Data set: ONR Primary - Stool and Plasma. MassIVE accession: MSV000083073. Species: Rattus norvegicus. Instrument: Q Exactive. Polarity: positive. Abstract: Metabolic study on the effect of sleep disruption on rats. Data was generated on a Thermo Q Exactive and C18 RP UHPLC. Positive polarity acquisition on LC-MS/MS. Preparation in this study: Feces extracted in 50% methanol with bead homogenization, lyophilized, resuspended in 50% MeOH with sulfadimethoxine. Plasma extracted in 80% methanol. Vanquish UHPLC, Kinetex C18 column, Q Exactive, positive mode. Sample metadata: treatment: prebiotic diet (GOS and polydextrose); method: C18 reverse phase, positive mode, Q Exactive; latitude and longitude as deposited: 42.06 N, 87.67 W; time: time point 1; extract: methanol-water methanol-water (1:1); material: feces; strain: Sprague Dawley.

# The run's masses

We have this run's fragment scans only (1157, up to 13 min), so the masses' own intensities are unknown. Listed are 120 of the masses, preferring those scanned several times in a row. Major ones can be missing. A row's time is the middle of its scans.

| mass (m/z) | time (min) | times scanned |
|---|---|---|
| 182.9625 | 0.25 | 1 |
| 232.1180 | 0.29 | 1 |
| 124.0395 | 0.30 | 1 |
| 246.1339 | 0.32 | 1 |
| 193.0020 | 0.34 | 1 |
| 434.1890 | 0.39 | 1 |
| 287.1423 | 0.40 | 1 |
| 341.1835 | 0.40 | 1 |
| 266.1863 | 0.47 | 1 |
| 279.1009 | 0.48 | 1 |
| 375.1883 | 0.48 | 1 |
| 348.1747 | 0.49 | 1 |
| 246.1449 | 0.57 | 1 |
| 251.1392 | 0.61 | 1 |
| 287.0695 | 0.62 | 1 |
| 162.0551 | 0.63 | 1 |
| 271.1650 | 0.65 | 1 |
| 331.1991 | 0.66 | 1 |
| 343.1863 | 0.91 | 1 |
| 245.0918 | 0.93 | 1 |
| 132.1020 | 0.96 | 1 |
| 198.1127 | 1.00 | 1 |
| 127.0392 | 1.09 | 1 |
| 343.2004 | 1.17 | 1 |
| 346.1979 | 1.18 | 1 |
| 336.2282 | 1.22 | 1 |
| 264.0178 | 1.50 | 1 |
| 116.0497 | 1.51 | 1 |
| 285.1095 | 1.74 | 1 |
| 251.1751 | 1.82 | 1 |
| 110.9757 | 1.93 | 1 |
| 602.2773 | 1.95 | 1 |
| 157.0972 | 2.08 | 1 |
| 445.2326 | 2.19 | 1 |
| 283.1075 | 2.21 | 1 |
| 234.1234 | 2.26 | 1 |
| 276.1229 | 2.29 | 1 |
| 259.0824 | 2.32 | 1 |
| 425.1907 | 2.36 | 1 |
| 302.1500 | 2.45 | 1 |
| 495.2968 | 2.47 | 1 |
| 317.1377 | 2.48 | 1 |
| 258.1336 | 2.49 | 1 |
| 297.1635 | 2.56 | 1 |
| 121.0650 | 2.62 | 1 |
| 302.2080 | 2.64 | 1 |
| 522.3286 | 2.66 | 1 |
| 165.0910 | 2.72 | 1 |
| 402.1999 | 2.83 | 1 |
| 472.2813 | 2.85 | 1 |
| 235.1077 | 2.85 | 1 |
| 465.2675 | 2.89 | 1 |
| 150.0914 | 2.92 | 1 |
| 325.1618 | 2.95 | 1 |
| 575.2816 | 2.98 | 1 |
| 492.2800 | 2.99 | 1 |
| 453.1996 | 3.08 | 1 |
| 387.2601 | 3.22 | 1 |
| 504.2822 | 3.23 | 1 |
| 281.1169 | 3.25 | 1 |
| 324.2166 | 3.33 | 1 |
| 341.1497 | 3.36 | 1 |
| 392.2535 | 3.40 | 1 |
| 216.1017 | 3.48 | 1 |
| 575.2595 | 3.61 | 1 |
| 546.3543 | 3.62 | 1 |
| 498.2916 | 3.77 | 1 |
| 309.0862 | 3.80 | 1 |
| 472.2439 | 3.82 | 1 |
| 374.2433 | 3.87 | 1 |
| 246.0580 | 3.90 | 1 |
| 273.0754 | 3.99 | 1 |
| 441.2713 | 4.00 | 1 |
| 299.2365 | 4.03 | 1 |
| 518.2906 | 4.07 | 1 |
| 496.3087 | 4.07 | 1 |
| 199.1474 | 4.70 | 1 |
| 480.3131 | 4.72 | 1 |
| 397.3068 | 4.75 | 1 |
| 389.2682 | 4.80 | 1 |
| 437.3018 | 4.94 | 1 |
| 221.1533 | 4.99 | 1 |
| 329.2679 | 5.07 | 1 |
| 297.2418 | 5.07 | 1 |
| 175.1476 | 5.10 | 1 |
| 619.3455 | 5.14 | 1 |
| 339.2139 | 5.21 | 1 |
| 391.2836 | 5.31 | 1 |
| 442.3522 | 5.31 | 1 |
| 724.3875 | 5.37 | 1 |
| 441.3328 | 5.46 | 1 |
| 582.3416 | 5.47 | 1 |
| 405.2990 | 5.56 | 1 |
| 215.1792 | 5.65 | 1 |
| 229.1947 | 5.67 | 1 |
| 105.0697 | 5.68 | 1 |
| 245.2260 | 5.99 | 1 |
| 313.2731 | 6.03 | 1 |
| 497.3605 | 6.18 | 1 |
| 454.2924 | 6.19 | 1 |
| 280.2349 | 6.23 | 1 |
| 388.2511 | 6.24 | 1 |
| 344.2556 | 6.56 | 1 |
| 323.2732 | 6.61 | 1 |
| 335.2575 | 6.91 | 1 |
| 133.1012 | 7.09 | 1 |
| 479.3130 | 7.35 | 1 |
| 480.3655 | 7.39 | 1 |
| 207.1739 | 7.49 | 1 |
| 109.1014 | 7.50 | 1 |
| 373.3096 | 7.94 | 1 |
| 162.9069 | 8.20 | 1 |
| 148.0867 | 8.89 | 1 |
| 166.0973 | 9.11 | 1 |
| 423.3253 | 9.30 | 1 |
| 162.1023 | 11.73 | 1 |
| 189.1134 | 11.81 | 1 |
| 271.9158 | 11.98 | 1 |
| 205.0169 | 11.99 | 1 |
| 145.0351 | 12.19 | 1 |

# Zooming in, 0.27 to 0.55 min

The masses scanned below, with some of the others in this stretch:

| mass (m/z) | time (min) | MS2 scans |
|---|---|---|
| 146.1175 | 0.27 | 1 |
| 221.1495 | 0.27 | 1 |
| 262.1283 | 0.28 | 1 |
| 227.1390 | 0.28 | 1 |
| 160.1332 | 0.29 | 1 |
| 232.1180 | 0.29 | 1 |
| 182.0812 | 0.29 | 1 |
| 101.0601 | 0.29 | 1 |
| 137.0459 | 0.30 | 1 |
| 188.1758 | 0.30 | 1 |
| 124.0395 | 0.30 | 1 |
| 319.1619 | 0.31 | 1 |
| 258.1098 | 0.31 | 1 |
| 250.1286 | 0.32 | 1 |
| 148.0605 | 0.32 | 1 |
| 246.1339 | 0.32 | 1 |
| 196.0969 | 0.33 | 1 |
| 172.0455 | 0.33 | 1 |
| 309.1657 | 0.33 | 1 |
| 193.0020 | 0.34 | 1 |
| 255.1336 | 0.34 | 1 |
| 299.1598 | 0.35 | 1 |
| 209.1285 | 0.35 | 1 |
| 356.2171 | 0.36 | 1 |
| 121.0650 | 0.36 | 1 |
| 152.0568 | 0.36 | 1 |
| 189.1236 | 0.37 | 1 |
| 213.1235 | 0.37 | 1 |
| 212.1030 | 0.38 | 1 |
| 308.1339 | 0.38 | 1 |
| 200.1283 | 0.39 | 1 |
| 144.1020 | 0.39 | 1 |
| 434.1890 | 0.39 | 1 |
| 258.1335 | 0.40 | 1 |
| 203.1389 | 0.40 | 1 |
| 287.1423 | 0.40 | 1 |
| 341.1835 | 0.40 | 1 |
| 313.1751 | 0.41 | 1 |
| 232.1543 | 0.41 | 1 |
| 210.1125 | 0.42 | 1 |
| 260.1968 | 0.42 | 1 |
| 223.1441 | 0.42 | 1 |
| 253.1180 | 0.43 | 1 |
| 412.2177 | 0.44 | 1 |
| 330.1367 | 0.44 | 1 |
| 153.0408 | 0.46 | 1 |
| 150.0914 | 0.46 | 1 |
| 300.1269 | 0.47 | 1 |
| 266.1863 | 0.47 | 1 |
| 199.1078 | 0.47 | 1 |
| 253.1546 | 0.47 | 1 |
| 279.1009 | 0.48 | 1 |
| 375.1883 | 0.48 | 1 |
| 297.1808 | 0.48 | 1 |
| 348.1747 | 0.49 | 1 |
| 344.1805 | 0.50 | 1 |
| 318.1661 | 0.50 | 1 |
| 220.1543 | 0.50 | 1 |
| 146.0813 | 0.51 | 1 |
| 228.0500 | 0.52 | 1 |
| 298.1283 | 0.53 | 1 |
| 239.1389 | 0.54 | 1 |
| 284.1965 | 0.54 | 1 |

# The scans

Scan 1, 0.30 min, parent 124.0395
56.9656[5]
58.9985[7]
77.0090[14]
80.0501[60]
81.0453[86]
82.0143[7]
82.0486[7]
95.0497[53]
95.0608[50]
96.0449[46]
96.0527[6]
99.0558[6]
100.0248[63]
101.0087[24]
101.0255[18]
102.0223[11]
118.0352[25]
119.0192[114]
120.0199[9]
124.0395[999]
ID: Composition C6H6NO2+; not identified further. A better scan would help confirm this.

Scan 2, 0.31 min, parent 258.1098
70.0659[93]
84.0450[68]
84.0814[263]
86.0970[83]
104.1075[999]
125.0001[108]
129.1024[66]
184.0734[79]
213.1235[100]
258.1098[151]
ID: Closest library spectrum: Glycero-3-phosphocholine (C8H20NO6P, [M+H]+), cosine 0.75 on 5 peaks; too weak to name it. Candidate ion formulas, none certain: C8H21NO6P+ 0.62. The first would be C8H20NO6P as [M+H]+. Under C8H21NO6P+: assigned ions: 184.0734 C5H15NO4P+, 125.0001 C2H6O4P+, 104.1075 C5H14NO+, 86.0970 C5H12N+, 84.0814 C5H10N+, 84.0450 C4H6NO+, 70.0659 C4H8N+.

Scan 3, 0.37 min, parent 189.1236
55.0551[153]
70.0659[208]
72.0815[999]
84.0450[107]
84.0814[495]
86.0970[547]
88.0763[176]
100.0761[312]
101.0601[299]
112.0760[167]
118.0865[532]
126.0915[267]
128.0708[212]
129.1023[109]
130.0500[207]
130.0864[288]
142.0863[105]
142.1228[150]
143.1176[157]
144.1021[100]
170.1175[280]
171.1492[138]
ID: Ion C8H17N2O3+, likely [M+H]+ of C8H16N2O3; structure open. Confidence 0.84.
Fragment ions:
m/z 55.0551 C4H7+
m/z 70.0659 C4H8N+
m/z 72.0815 C4H10N+
m/z 84.0450 C4H6NO+
m/z 84.0814 C5H10N+
m/z 86.0970 C5H12N+
m/z 88.0763 C4H10NO+
m/z 100.0761 C5H10NO+ loss of C3H7NO2
m/z 101.0601 C5H9O2+ loss of C3H8N2O
m/z 112.0760 C6H10NO+ loss of C2H7NO2
m/z 118.0865 C5H12NO2+ loss of C3H5NO
m/z 126.0915 C7H12NO+ loss of CH5NO2
m/z 128.0708 C6H10NO2+ loss of C2H7NO
m/z 129.1023 C6H13N2O+ loss of C2H4O2
m/z 130.0500 C5H8NO3+ loss of C3H9N
m/z 130.0864 C6H12NO2+ loss of C2H5NO
m/z 142.0863 C7H12NO2+ loss of CH5NO
m/z 143.1176 C7H15N2O+ loss of CH2O2
m/z 144.1021 C7H14NO2+ loss of CH3NO
Possible structures for C8H16N2O3 [M+H]+ (probability):
N-alpha-acetyllysine, CC(=O)NC(CCCCN)C(=O)O 6%
2-(5-aminopentanoylamino)propanoic acid, CC(NC(=O)CCCCN)C(=O)O 6%
Ala-Val, CC(N)C(=O)NC(C(=O)O)C(C)C 5%
2-(3-aminopropanoylamino)-3-methylbutanoic acid, CC(C)C(NC(=O)CCN)C(=O)O 3%
none of these 80%

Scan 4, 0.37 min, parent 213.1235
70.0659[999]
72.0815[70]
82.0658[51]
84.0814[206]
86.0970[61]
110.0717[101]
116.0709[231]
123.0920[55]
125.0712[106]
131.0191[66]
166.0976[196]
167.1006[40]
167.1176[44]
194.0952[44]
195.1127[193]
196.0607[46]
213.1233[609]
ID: Composition C10H17N2O3+; not identified further. Confidence 1.00. Likely class: Carboxylic acids and derivatives.
Fragment ions:
m/z 70.0659 C4H8N+
m/z 72.0815 C4H10N+
m/z 82.0658 C5H8N+
m/z 84.0814 C5H10N+
m/z 86.0970 C5H12N+
m/z 116.0709 C5H10NO2+ loss of C5H7NO
m/z 123.0920 C7H11N2+ loss of C3H6O3
m/z 125.0712 C6H9N2O+ loss of C4H8O2
m/z 167.1176 C9H15N2O+ loss of CH2O2
m/z 195.1127 C10H15N2O2+ loss of H2O
m/z 213.1233 C10H17N2O3+ precursor

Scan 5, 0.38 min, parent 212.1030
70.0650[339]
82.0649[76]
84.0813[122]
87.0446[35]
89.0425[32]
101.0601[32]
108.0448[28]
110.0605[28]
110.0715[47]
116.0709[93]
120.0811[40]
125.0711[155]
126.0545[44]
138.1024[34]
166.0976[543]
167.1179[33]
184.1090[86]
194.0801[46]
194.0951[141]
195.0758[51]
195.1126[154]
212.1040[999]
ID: Composition C9H14N3O3+; not identified further. Confidence 0.98.
Fragment ions:
m/z 70.0650 C4H8N+
m/z 82.0649 C5H8N+
m/z 84.0813 C5H10N+
m/z 87.0446 C4H7O2+
m/z 101.0601 C5H9O2+
m/z 108.0448 C6H6NO+
m/z 110.0605 C6H8NO+
m/z 110.0715 C5H8N3+
m/z 116.0709 C5H10NO2+ loss of C4H4N2O
m/z 120.0811 C8H10N+ loss of CH4N2O3
m/z 125.0711 C6H9N2O+ loss of C3H5NO2
m/z 126.0545 C6H8NO2+ loss of C3H6N2O
m/z 138.1024 C7H12N3+ loss of C2H2O3
m/z 166.0976 C8H12N3O+ loss of CH2O2
m/z 184.1090 C8H14N3O2+ loss of CO
m/z 195.0758 C9H11N2O3+ loss of NH3
m/z 212.1040 C9H14N3O3+ precursor

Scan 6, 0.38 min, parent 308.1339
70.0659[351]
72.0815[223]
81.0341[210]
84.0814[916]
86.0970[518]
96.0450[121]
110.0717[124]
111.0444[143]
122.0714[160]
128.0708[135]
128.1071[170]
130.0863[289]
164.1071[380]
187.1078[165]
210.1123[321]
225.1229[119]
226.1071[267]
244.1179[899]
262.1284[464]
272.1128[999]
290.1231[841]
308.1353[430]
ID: Ion C12H22NO8+, likely [M+H]+ of C12H21NO8; structure open. Confidence 0.95.
Fragment ions:
m/z 70.0659 C4H8N+
m/z 72.0815 C4H10N+
m/z 81.0341 C5H5O+
m/z 84.0814 C5H10N+
m/z 86.0970 C5H12N+
m/z 96.0450 C5H6NO+
m/z 111.0444 C6H7O2+
m/z 128.0708 C6H10NO2+
m/z 128.1071 C7H14NO+
m/z 130.0863 C6H12NO2+
m/z 164.1071 C10H14NO+
m/z 210.1123 C11H16NO3+
m/z 226.1071 C11H16NO4+
m/z 244.1179 C11H18NO5+ loss of CH2O2 + H2O
m/z 262.1284 C11H20NO6+ loss of CH2O2
m/z 272.1128 C12H18NO6+ loss of 2 H2O
m/z 290.1231 C12H20NO7+ loss of H2O
m/z 308.1353 C12H22NO8+ precursor
Possible structures for C12H21NO8 [M+H]+ (probability):
CC(C)CC(NC(=O)C1OC(O)C(O)C(O)C1O)C(=O)O (in silico) 14%
CCC(C)C(NC(=O)C1OC(O)C(O)C(O)C1O)C(=O)O (in silico) 3%
none of these 83%

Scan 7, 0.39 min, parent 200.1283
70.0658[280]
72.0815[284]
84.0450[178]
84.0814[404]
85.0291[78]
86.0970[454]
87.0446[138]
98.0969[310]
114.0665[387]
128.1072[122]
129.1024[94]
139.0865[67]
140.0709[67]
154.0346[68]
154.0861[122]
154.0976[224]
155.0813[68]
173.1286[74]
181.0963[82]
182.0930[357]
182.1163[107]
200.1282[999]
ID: Composition C10H18NO3+; not identified further. Confidence 0.92.
Fragment ions:
m/z 70.0658 C4H8N+
m/z 72.0815 C4H10N+
m/z 84.0450 C4H6NO+
m/z 84.0814 C5H10N+
m/z 85.0291 C4H5O2+
m/z 86.0970 C5H12N+
m/z 87.0446 C4H7O2+
m/z 98.0969 C6H12N+
m/z 128.1072 C7H14NO+ loss of C3H4O2
m/z 140.0709 C7H10NO2+ loss of C3H8O
m/z 154.0861 C8H12NO2+ loss of C2H6O
m/z 200.1282 C10H18NO3+ precursor

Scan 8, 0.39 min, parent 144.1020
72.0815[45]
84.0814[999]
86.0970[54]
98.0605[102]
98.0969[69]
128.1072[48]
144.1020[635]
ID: Composition C7H14NO2+; not identified further. Confidence 1.00.
Fragment ions:
m/z 72.0815 C4H10N+ loss of C3H4O2
m/z 84.0814 C5H10N+ loss of C2H4O2
m/z 86.0970 C5H12N+ loss of C2H2O2
m/z 98.0605 C5H8NO+ loss of C2H6O
m/z 98.0969 C6H12N+ loss of CH2O2
m/z 144.1020 C7H14NO2+ precursor

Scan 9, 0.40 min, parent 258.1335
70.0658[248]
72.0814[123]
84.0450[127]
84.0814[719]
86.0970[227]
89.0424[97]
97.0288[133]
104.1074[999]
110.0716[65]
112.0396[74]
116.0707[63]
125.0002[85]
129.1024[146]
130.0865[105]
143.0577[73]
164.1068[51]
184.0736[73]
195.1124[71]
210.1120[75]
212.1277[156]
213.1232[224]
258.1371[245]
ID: Composition C12H20NO5+; not identified further. Another ion of the same compound would help confirm this. Confidence 0.96.
Fragment ions:
m/z 70.0658 C4H8N+
m/z 72.0814 C4H10N+
m/z 84.0450 C4H6NO+
m/z 84.0814 C5H10N+
m/z 86.0970 C5H12N+
m/z 97.0288 C5H5O2+
m/z 104.1074 C5H14NO+
m/z 112.0396 C5H6NO2+
m/z 116.0707 C5H10NO2+
m/z 130.0865 C6H12NO2+
m/z 164.1068 C10H14NO+ loss of C2H6O4
m/z 210.1120 C11H16NO3+ loss of CH4O2
m/z 212.1277 C11H18NO3+ loss of CH2O2
m/z 258.1371 C12H20NO5+ precursor

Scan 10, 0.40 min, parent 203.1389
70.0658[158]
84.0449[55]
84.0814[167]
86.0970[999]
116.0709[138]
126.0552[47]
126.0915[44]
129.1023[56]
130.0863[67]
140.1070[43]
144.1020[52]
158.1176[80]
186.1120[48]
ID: Composition C9H19N2O3+; not identified further. Confidence 1.00.
Fragment ions:
m/z 70.0658 C4H8N+
m/z 84.0449 C4H6NO+
m/z 84.0814 C5H10N+
m/z 86.0970 C5H12N+
m/z 116.0709 C5H10NO2+ loss of C4H9NO
m/z 126.0552 C6H8NO2+
m/z 126.0915 C7H12NO+ loss of C2H7NO2
m/z 129.1023 C6H13N2O+ loss of C3H6O2
m/z 130.0863 C6H12NO2+ loss of C3H7NO
m/z 140.1070 C8H14NO+ loss of CH5NO2
m/z 144.1020 C7H14NO2+ loss of C2H5NO
m/z 158.1176 C8H16NO2+ loss of CH3NO
m/z 186.1120 C9H16NO3+ loss of NH3

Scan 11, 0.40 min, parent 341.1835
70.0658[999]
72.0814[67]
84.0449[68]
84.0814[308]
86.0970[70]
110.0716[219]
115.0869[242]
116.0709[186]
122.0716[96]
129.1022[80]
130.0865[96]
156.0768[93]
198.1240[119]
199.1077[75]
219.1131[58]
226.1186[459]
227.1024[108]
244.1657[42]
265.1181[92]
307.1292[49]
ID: [M+H]+ of C15H24N4O5; a weak lead is Pro-Gln-Pro, NC(=O)CCC(NC(=O)C1CCCN1)C(=O)N1CCCC1C(=O)O or something close to it. Confidence 0.59.
Fragment ions:
m/z 70.0658 C4H8N+
m/z 72.0814 C4H10N+
m/z 84.0449 C4H6NO+
m/z 84.0814 C5H10N+
m/z 86.0970 C5H12N+
m/z 110.0716 C5H8N3+
m/z 115.0869 C5H11N2O+
m/z 116.0709 C5H10NO2+
m/z 122.0716 C6H8N3+
m/z 129.1022 C6H13N2O+
m/z 130.0865 C6H12NO2+
m/z 156.0768 C6H10N3O2+
m/z 198.1240 C9H16N3O2+
m/z 199.1077 C9H15N2O3+
m/z 219.1131 C12H15N2O2+
m/z 226.1186 C10H16N3O3+
m/z 227.1024 C10H15N2O4+
m/z 244.1657 C11H22N3O3+ loss of C4H3NO2
m/z 265.1181 C13H17N2O4+ loss of C2H8N2O

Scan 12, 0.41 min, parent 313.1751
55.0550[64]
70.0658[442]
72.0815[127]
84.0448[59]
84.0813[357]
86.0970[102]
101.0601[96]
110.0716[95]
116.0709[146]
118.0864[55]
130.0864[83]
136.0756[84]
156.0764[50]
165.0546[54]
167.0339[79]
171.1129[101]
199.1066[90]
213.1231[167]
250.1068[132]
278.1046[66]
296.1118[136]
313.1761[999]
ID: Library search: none. Candidate ion formulas, none certain: C15H25N2O5+ 0.88. The first would be C15H24N2O5 as [M+H]+. Under C15H25N2O5+: fragments: 250.1068 C13H16NO4+, 213.1231 C10H17N2O3+, 171.1129 C8H15N2O2+, 167.0339 C8H7O4+, 165.0546 C9H9O3+, 136.0756 C8H10NO+, 130.0864 C6H12NO2+, 118.0864 C5H12NO2+, 116.0709 C5H10NO2+, 101.0601 C5H9O2+, 86.0970 C5H12N+, 84.0813 C5H10N+, 84.0448 C4H6NO+, 72.0815 C4H10N+, 70.0658 C4H8N+, 55.0550 C4H7+.

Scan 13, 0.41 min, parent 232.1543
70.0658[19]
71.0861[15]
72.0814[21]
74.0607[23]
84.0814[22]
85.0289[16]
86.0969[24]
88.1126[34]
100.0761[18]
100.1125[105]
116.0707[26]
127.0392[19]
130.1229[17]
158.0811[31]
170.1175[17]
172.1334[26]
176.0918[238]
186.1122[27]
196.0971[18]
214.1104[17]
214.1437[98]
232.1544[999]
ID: Composition C11H22NO4+; not identified further. Confidence 0.92.
Fragment ions:
m/z 70.0658 C4H8N+
m/z 71.0861 C5H11+
m/z 72.0814 C4H10N+
m/z 74.0607 C3H8NO+
m/z 84.0814 C5H10N+
m/z 85.0289 C4H5O2+
m/z 86.0969 C5H12N+
m/z 88.1126 C5H14N+
m/z 100.0761 C5H10NO+
m/z 100.1125 C6H14N+
m/z 116.0707 C5H10NO2+
m/z 127.0392 C6H7O3+
m/z 130.1229 C7H16NO+
m/z 158.0811 C7H12NO3+ loss of C4H10O
m/z 170.1175 C9H16NO2+ loss of C2H6O2
m/z 172.1334 C9H18NO2+ loss of C2H4O2
m/z 176.0918 C7H14NO4+ loss of C4H8
m/z 186.1122 C9H16NO3+ loss of C2H6O
m/z 214.1437 C11H20NO3+ loss of H2O
m/z 232.1544 C11H22NO4+ precursor

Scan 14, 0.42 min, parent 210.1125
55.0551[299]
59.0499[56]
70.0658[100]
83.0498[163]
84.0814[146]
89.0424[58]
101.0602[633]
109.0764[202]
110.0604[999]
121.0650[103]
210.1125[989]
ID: Composition C11H16NO3+; not identified further. Confidence 0.99.
Fragment ions:
m/z 55.0551 C4H7+
m/z 59.0499 C3H7O+
m/z 70.0658 C4H8N+
m/z 83.0498 C5H7O+
m/z 84.0814 C5H10N+
m/z 101.0602 C5H9O2+
m/z 110.0604 C6H8NO+
m/z 121.0650 C8H9O+ loss of C3H7NO2
m/z 210.1125 C11H16NO3+ precursor

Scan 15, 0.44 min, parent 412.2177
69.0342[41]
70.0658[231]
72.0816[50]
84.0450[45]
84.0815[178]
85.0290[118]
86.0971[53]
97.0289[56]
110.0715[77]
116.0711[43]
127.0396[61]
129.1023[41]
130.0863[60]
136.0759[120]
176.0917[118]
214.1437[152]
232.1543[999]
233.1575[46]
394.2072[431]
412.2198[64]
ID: Tentative composition C17H34NO10+. Confidence 0.82.
Fragment ions:
m/z 69.0342 C4H5O+
m/z 70.0658 C4H8N+
m/z 72.0816 C4H10N+
m/z 84.0450 C4H6NO+
m/z 84.0815 C5H10N+
m/z 85.0290 C4H5O2+
m/z 86.0971 C5H12N+
m/z 97.0289 C5H5O2+
m/z 116.0711 C5H10NO2+
m/z 127.0396 C6H7O3+
m/z 130.0863 C6H12NO2+
m/z 136.0759 C8H10NO+
m/z 176.0917 C7H14NO4+
m/z 214.1437 C11H20NO3+
m/z 232.1543 C11H22NO4+
m/z 394.2072 C17H32NO9+ loss of H2O
m/z 412.2198 C17H34NO10+ precursor

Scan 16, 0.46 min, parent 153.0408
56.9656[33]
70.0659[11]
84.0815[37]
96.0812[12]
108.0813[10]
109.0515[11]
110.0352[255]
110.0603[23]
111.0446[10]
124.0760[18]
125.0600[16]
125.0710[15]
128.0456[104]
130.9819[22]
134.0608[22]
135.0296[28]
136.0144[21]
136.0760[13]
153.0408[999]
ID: Ion C5H5N4O2+, likely [M+H]+ of C5H4N4O2; structure open. Confidence 0.93.
Fragment ions:
m/z 109.0515 C4H5N4+ loss of CO2
m/z 110.0352 C4H4N3O+ loss of HNCO
m/z 135.0296 C5H3N4O+ loss of H2O
m/z 153.0408 C5H5N4O2+ precursor
Possible structures for C5H4N4O2 [M+H]+ (probability):
Oxypurinol, O=c1nc2[nH][nH]cc-2c(=O)[nH]1 28%
3-hydroxy-7H-purin-6-one, O=c1ncn(O)c2nc[nH]c12 6%
none of these 66%

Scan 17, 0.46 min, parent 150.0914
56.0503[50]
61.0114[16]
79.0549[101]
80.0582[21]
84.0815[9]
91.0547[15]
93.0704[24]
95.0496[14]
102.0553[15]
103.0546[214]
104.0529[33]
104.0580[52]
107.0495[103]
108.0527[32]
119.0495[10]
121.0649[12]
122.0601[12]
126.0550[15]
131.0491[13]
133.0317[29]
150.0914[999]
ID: Composition C9H12NO+; not identified further. Confidence 0.93.
Fragment ions:
m/z 56.0503 C3H6N+ loss of C6H6O
m/z 79.0549 C6H7+ loss of C3H5NO
m/z 84.0815 C5H10N+ loss of C4H2O
m/z 91.0547 C7H7+ loss of C2H5NO
m/z 93.0704 C7H9+ loss of C2H3NO
m/z 95.0496 C6H7O+ loss of C3H5N
m/z 103.0546 C8H7+ loss of CH5NO
m/z 107.0495 C7H7O+ loss of C2H5N
m/z 119.0495 C8H7O+ loss of CH5N
m/z 121.0649 C8H9O+ loss of CH3N
m/z 122.0601 C7H8NO+ loss of C2H4
m/z 150.0914 C9H12NO+ precursor

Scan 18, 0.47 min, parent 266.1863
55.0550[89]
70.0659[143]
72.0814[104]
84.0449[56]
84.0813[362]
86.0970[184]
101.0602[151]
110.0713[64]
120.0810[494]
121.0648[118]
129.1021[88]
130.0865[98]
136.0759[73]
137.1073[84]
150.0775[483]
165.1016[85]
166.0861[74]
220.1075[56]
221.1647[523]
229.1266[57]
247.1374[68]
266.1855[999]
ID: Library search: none. No confident formula. Losses from the precursor: CH3NO to 221.1647. By mass alone: 137.1073 C8H13N2+, 136.0759 C8H10NO+, 130.0865 C6H12NO2+, 120.0810 C8H10N+, 110.0713 C5H8N3+, 101.0602 C5H9O2+, 86.0970 C5H12N+, 84.0813 C5H10N+, 84.0449 C4H6NO+, 72.0814 C4H10N+, 70.0659 C4H8N+, 55.0550 C4H7+.

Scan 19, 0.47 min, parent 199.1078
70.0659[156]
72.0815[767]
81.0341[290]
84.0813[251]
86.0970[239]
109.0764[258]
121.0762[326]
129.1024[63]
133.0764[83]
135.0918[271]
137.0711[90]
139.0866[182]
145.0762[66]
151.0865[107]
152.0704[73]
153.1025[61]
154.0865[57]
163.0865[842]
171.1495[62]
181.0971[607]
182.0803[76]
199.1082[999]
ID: Composition C9H15N2O3+; not identified further. Confidence 0.99.
Fragment ions:
m/z 70.0659 C4H8N+
m/z 72.0815 C4H10N+
m/z 81.0341 C5H5O+
m/z 84.0813 C5H10N+
m/z 86.0970 C5H12N+
m/z 109.0764 C6H9N2+ loss of C3H6O3
m/z 121.0762 C7H9N2+ loss of C2H6O3
m/z 129.1024 C6H13N2O+ loss of C3H2O2
m/z 133.0764 C8H9N2+
m/z 135.0918 C8H11N2+ loss of CH2O2 + H2O
m/z 137.0711 C7H9N2O+ loss of C2H6O2
m/z 139.0866 C7H11N2O+ loss of C2H4O2
m/z 145.0762 C9H9N2+ loss of 3 H2O
m/z 151.0865 C8H11N2O+ loss of CH4O2
m/z 152.0704 C8H10NO2+ loss of CH5NO
m/z 153.1025 C8H13N2O+ loss of CH2O2
m/z 154.0865 C8H12NO2+ loss of CH3NO
m/z 163.0865 C9H11N2O+ loss of 2 H2O
m/z 181.0971 C9H13N2O2+ loss of H2O
m/z 199.1082 C9H15N2O3+ precursor

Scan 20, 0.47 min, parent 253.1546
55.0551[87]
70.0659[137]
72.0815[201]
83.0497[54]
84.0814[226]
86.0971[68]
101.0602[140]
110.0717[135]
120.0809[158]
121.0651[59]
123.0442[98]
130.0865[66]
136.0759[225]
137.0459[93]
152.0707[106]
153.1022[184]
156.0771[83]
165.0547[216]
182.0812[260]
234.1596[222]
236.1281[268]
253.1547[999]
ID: Tentative composition C13H21N2O3+. Confidence 0.55.
Fragment ions:
m/z 55.0551 C4H7+
m/z 70.0659 C4H8N+
m/z 72.0815 C4H10N+
m/z 83.0497 C5H7O+
m/z 84.0814 C5H10N+
m/z 86.0971 C5H12N+
m/z 101.0602 C5H9O2+
m/z 120.0809 C8H10N+
m/z 121.0651 C8H9O+
m/z 123.0442 C7H7O2+
m/z 130.0865 C6H12NO2+
m/z 136.0759 C8H10NO+
m/z 152.0707 C8H10NO2+
m/z 153.1022 C8H13N2O+
m/z 165.0547 C9H9O3+ loss of C4H12N2
m/z 182.0812 C9H12NO3+ loss of C4H9N
m/z 236.1281 C13H18NO3+ loss of NH3
m/z 253.1547 C13H21N2O3+ precursor

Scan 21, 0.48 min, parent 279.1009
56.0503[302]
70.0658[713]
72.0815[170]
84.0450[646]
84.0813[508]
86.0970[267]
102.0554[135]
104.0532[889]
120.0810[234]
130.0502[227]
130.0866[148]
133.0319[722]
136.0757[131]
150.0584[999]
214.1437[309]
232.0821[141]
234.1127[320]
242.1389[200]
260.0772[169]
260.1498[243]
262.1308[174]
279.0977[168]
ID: Likely gamma-Glutamylmethionine, CSCCC(NC(=O)CCC(N)C(=O)O)C(=O)O or a close isomer (C10H18N2O5S, [M+H]+). Confidence 0.73. Likely class: Carboxylic acids and derivatives.
Fragment ions:
m/z 56.0503 C3H6N+
m/z 70.0658 C4H8N+
m/z 72.0815 C4H10N+
m/z 84.0450 C4H6NO+
m/z 84.0813 C5H10N+
m/z 86.0970 C5H12N+
m/z 102.0554 C4H8NO2+
m/z 104.0532 C4H10NS+
m/z 120.0810 C8H10N+
m/z 130.0502 C5H8NO3+
m/z 130.0866 C6H12NO2+
m/z 133.0319 C5H9O2S+
m/z 136.0757 C8H10NO+
m/z 150.0584 C5H12NO2S+
Possible structures for C10H18N2O5S [M+H]+ (probability):
gamma-Glutamylmethionine, CSCCC(NC(=O)CCC(N)C(=O)O)C(=O)O 26%
none of these 74%

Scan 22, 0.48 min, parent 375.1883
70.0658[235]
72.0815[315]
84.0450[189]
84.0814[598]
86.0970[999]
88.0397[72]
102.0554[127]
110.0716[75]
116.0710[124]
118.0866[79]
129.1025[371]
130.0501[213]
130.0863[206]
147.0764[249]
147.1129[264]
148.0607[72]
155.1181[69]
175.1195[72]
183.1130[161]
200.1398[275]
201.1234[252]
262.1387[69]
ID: Ion C15H27N4O7+, likely [M+H]+ of C15H26N4O7; structure open. Confidence 0.84.
Fragment ions:
m/z 70.0658 C4H8N+
m/z 72.0815 C4H10N+
m/z 84.0450 C4H6NO+
m/z 84.0814 C5H10N+
m/z 86.0970 C5H12N+
m/z 88.0397 C3H6NO2+
m/z 102.0554 C4H8NO2+
m/z 110.0716 C5H8N3+
m/z 116.0710 C5H10NO2+
m/z 118.0866 C5H12NO2+
m/z 129.1025 C6H13N2O+
m/z 130.0501 C5H8NO3+
m/z 130.0863 C6H12NO2+
m/z 147.0764 C5H11N2O3+
m/z 147.1129 C6H15N2O2+
m/z 148.0607 C5H10NO4+
m/z 155.1181 C8H15N2O+
m/z 175.1195 C6H15N4O2+
m/z 183.1130 C9H15N2O2+
m/z 200.1398 C9H18N3O2+
m/z 201.1234 C9H17N2O3+

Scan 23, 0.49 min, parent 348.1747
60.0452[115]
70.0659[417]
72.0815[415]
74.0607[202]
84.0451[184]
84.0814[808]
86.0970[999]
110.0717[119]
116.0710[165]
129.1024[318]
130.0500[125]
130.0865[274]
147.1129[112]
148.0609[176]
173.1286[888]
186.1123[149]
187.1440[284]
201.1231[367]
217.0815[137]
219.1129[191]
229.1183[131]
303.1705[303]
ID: Ion C14H26N3O7+, likely [M+H]+ of C14H25N3O7; structure open. Confidence 0.95.
Fragment ions:
m/z 60.0452 C2H6NO+
m/z 70.0659 C4H8N+
m/z 72.0815 C4H10N+
m/z 74.0607 C3H8NO+
m/z 84.0451 C4H6NO+
m/z 84.0814 C5H10N+
m/z 86.0970 C5H12N+
m/z 110.0717 C5H8N3+
m/z 116.0710 C5H10NO2+
m/z 129.1024 C6H13N2O+
m/z 130.0500 C5H8NO3+
m/z 130.0865 C6H12NO2+
m/z 147.1129 C6H15N2O2+
m/z 148.0609 C5H10NO4+
m/z 173.1286 C8H17N2O2+
m/z 186.1123 C9H16NO3+
m/z 187.1440 C9H19N2O2+
m/z 201.1231 C9H17N2O3+
m/z 217.0815 C8H13N2O5+
m/z 219.1129 C12H15N2O2+
m/z 229.1183 C10H17N2O4+
Possible structures for C14H25N3O7 [M+H]+ (probability):
Leu-Ser-Glu, CC(C)CC(N)C(=O)NC(CO)C(=O)NC(CCC(=O)O)C(=O)O 14%
none of these 86%

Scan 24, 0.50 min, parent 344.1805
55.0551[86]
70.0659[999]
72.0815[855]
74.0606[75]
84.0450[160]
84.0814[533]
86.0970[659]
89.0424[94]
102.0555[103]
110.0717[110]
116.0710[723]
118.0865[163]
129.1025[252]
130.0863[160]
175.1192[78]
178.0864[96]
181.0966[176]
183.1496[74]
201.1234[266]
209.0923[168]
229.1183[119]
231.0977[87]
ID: [M+H]+ of C15H25N3O6; a weak lead is Glu-Val-Pro, CC(C)C(NC(=O)C(N)CCC(=O)O)C(=O)N1CCCC1C(=O)O or something close to it. Confidence 0.55.
Fragment ions:
m/z 55.0551 C4H7+
m/z 70.0659 C4H8N+
m/z 72.0815 C4H10N+
m/z 74.0606 C3H8NO+
m/z 84.0450 C4H6NO+
m/z 84.0814 C5H10N+
m/z 86.0970 C5H12N+
m/z 102.0555 C4H8NO2+
m/z 110.0717 C5H8N3+
m/z 116.0710 C5H10NO2+
m/z 118.0865 C5H12NO2+
m/z 129.1025 C6H13N2O+
m/z 130.0863 C6H12NO2+
m/z 178.0864 C10H12NO2+
m/z 181.0966 C9H13N2O2+
m/z 183.1496 C10H19N2O+
m/z 201.1234 C9H17N2O3+
m/z 209.0923 C10H13N2O3+
m/z 229.1183 C10H17N2O4+
m/z 231.0977 C9H15N2O5+

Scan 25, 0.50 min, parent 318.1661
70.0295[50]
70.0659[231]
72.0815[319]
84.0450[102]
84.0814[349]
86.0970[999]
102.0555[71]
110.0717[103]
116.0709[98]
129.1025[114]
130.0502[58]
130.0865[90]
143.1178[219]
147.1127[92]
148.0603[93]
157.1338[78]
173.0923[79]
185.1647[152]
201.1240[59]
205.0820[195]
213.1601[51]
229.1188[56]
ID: Ion C13H24N3O6+, likely [M+H]+ of C13H23N3O6; structure open. Confidence 0.98.
Fragment ions:
m/z 70.0295 C3H4NO+
m/z 70.0659 C4H8N+
m/z 72.0815 C4H10N+
m/z 84.0450 C4H6NO+
m/z 84.0814 C5H10N+
m/z 86.0970 C5H12N+
m/z 102.0555 C4H8NO2+
m/z 110.0717 C5H8N3+
m/z 116.0709 C5H10NO2+
m/z 129.1025 C6H13N2O+
m/z 130.0502 C5H8NO3+
m/z 130.0865 C6H12NO2+
m/z 143.1178 C7H15N2O+
m/z 147.1127 C6H15N2O2+
m/z 148.0603 C5H10NO4+
m/z 157.1338 C8H17N2O+
m/z 173.0923 C7H13N2O3+
m/z 185.1647 C10H21N2O+
m/z 201.1240 C9H17N2O3+
m/z 205.0820 C7H13N2O5+
m/z 213.1601 C11H21N2O2+
m/z 229.1188 C10H17N2O4+ loss of C3H7NO2

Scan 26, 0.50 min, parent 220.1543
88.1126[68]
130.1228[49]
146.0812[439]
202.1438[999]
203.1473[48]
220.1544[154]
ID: Ion C10H22NO4+, likely [M+H]+ of C10H21NO4; structure open. Confidence 0.98.
Fragment ions:
m/z 88.1126 C5H14N+
m/z 130.1228 C7H16NO+ loss of C3H6O3
m/z 146.0812 C6H12NO3+ loss of C4H10O
m/z 202.1438 C10H20NO3+ loss of H2O
m/z 220.1544 C10H22NO4+ precursor

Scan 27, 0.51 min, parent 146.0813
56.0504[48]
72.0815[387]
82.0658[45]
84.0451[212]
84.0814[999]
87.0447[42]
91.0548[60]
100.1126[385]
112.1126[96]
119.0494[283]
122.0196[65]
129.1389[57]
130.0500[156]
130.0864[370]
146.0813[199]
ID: Ion C6H12NO3+, likely [M+H]+ of C6H11NO3; structure open. Confidence 0.96.
Fragment ions:
m/z 56.0504 C3H6N+ loss of C3H6O3
m/z 72.0815 C4H10N+ loss of C2H2O3
m/z 82.0658 C5H8N+ loss of CH2O2 + H2O
m/z 84.0451 C4H6NO+ loss of C2H6O2
m/z 84.0814 C5H10N+ loss of CH2O3
m/z 87.0447 C4H7O2+ loss of C2H5NO
m/z 130.0500 C5H8NO3+ loss of CH4
m/z 146.0813 C6H12NO3+ precursor

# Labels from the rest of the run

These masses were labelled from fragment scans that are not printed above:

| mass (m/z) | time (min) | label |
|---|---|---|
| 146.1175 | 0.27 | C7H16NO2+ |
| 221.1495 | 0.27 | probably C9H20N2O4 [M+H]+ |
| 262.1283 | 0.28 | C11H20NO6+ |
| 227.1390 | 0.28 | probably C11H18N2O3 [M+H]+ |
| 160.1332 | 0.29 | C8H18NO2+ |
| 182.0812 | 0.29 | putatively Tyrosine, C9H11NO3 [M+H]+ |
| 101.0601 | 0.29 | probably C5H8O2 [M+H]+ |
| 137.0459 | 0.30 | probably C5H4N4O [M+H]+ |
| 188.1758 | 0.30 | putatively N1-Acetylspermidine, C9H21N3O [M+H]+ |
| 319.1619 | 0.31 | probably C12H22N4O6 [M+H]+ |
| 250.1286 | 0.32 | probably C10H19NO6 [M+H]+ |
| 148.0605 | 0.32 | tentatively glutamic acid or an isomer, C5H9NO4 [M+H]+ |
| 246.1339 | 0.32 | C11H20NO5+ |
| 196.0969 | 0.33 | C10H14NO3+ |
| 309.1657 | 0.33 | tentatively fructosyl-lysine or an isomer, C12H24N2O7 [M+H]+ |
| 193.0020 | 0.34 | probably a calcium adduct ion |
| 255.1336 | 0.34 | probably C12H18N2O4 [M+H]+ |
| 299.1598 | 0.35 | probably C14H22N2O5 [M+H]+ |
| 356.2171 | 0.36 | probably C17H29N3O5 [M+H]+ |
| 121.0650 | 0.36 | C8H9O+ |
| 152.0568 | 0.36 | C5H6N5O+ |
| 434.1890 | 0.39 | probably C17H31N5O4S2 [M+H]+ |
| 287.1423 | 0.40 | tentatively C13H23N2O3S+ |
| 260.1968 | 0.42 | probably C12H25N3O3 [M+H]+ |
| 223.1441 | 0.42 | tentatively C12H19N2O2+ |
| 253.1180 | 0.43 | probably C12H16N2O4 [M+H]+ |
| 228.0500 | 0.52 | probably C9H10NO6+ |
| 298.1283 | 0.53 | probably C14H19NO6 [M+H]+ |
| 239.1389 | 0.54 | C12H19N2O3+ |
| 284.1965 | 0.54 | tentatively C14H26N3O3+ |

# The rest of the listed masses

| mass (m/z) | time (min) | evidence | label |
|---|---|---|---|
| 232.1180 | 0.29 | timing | probably [M+H-H2O]+ of the molecule that gives 250.1286 (C10H19NO6) |
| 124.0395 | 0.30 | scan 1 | probably C6H6NO2+ |
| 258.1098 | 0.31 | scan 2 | unknown |
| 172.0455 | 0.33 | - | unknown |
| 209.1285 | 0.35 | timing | probably [M+H-H2O]+ of the molecule that gives 227.1390 (C11H18N2O3) |
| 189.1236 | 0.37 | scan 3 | probably C8H16N2O3 [M+H]+ |
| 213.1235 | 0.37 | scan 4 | C10H17N2O3+ |
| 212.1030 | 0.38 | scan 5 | C9H14N3O3+ |
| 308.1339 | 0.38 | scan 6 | probably C12H21NO8 [M+H]+ |
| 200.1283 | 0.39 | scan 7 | C10H18NO3+ |
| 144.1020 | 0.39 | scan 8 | C7H14NO2+ |
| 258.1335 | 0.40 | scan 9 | probably C12H20NO5+ |
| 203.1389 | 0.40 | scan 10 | C9H19N2O3+ |
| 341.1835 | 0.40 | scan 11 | tentatively Pro-Gln-Pro or an isomer, C15H24N4O5 [M+H]+ |
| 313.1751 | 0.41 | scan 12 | unknown |
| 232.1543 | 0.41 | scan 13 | C11H22NO4+ |
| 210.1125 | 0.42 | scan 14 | C11H16NO3+ |
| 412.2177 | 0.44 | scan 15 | tentatively C17H34NO10+ |
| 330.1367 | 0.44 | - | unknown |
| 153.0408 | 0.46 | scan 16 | probably C5H4N4O2 [M+H]+ |
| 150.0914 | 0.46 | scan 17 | C9H12NO+ |
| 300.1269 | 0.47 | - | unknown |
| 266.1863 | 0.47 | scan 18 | unknown |
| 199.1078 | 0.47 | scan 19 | C9H15N2O3+ |
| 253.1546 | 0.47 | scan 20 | tentatively C13H21N2O3+ |
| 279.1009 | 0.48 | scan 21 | likely gamma-Glutamylmethionine or an isomer, C10H18N2O5S [M+H]+ |
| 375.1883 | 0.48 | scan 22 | probably C15H26N4O7 [M+H]+ |
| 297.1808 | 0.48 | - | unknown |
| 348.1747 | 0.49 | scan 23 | probably C14H25N3O7 [M+H]+ |
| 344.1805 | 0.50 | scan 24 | tentatively Glu-Val-Pro or an isomer, C15H25N3O6 [M+H]+ |
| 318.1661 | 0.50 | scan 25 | probably C13H23N3O6 [M+H]+ |
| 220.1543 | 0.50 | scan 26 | probably C10H21NO4 [M+H]+ |
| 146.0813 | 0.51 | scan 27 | probably C6H11NO3 [M+H]+ |

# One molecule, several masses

- At 0.28 min, 2 masses probably come from one molecule, C11H18N2O3: 227.1390 [M+H]+ and 209.1285 [M+H-H2O]+.
- At 0.32 min, 2 masses probably come from one molecule, C10H19NO6: 250.1286 [M+H]+ and 232.1180 [M+H-H2O]+.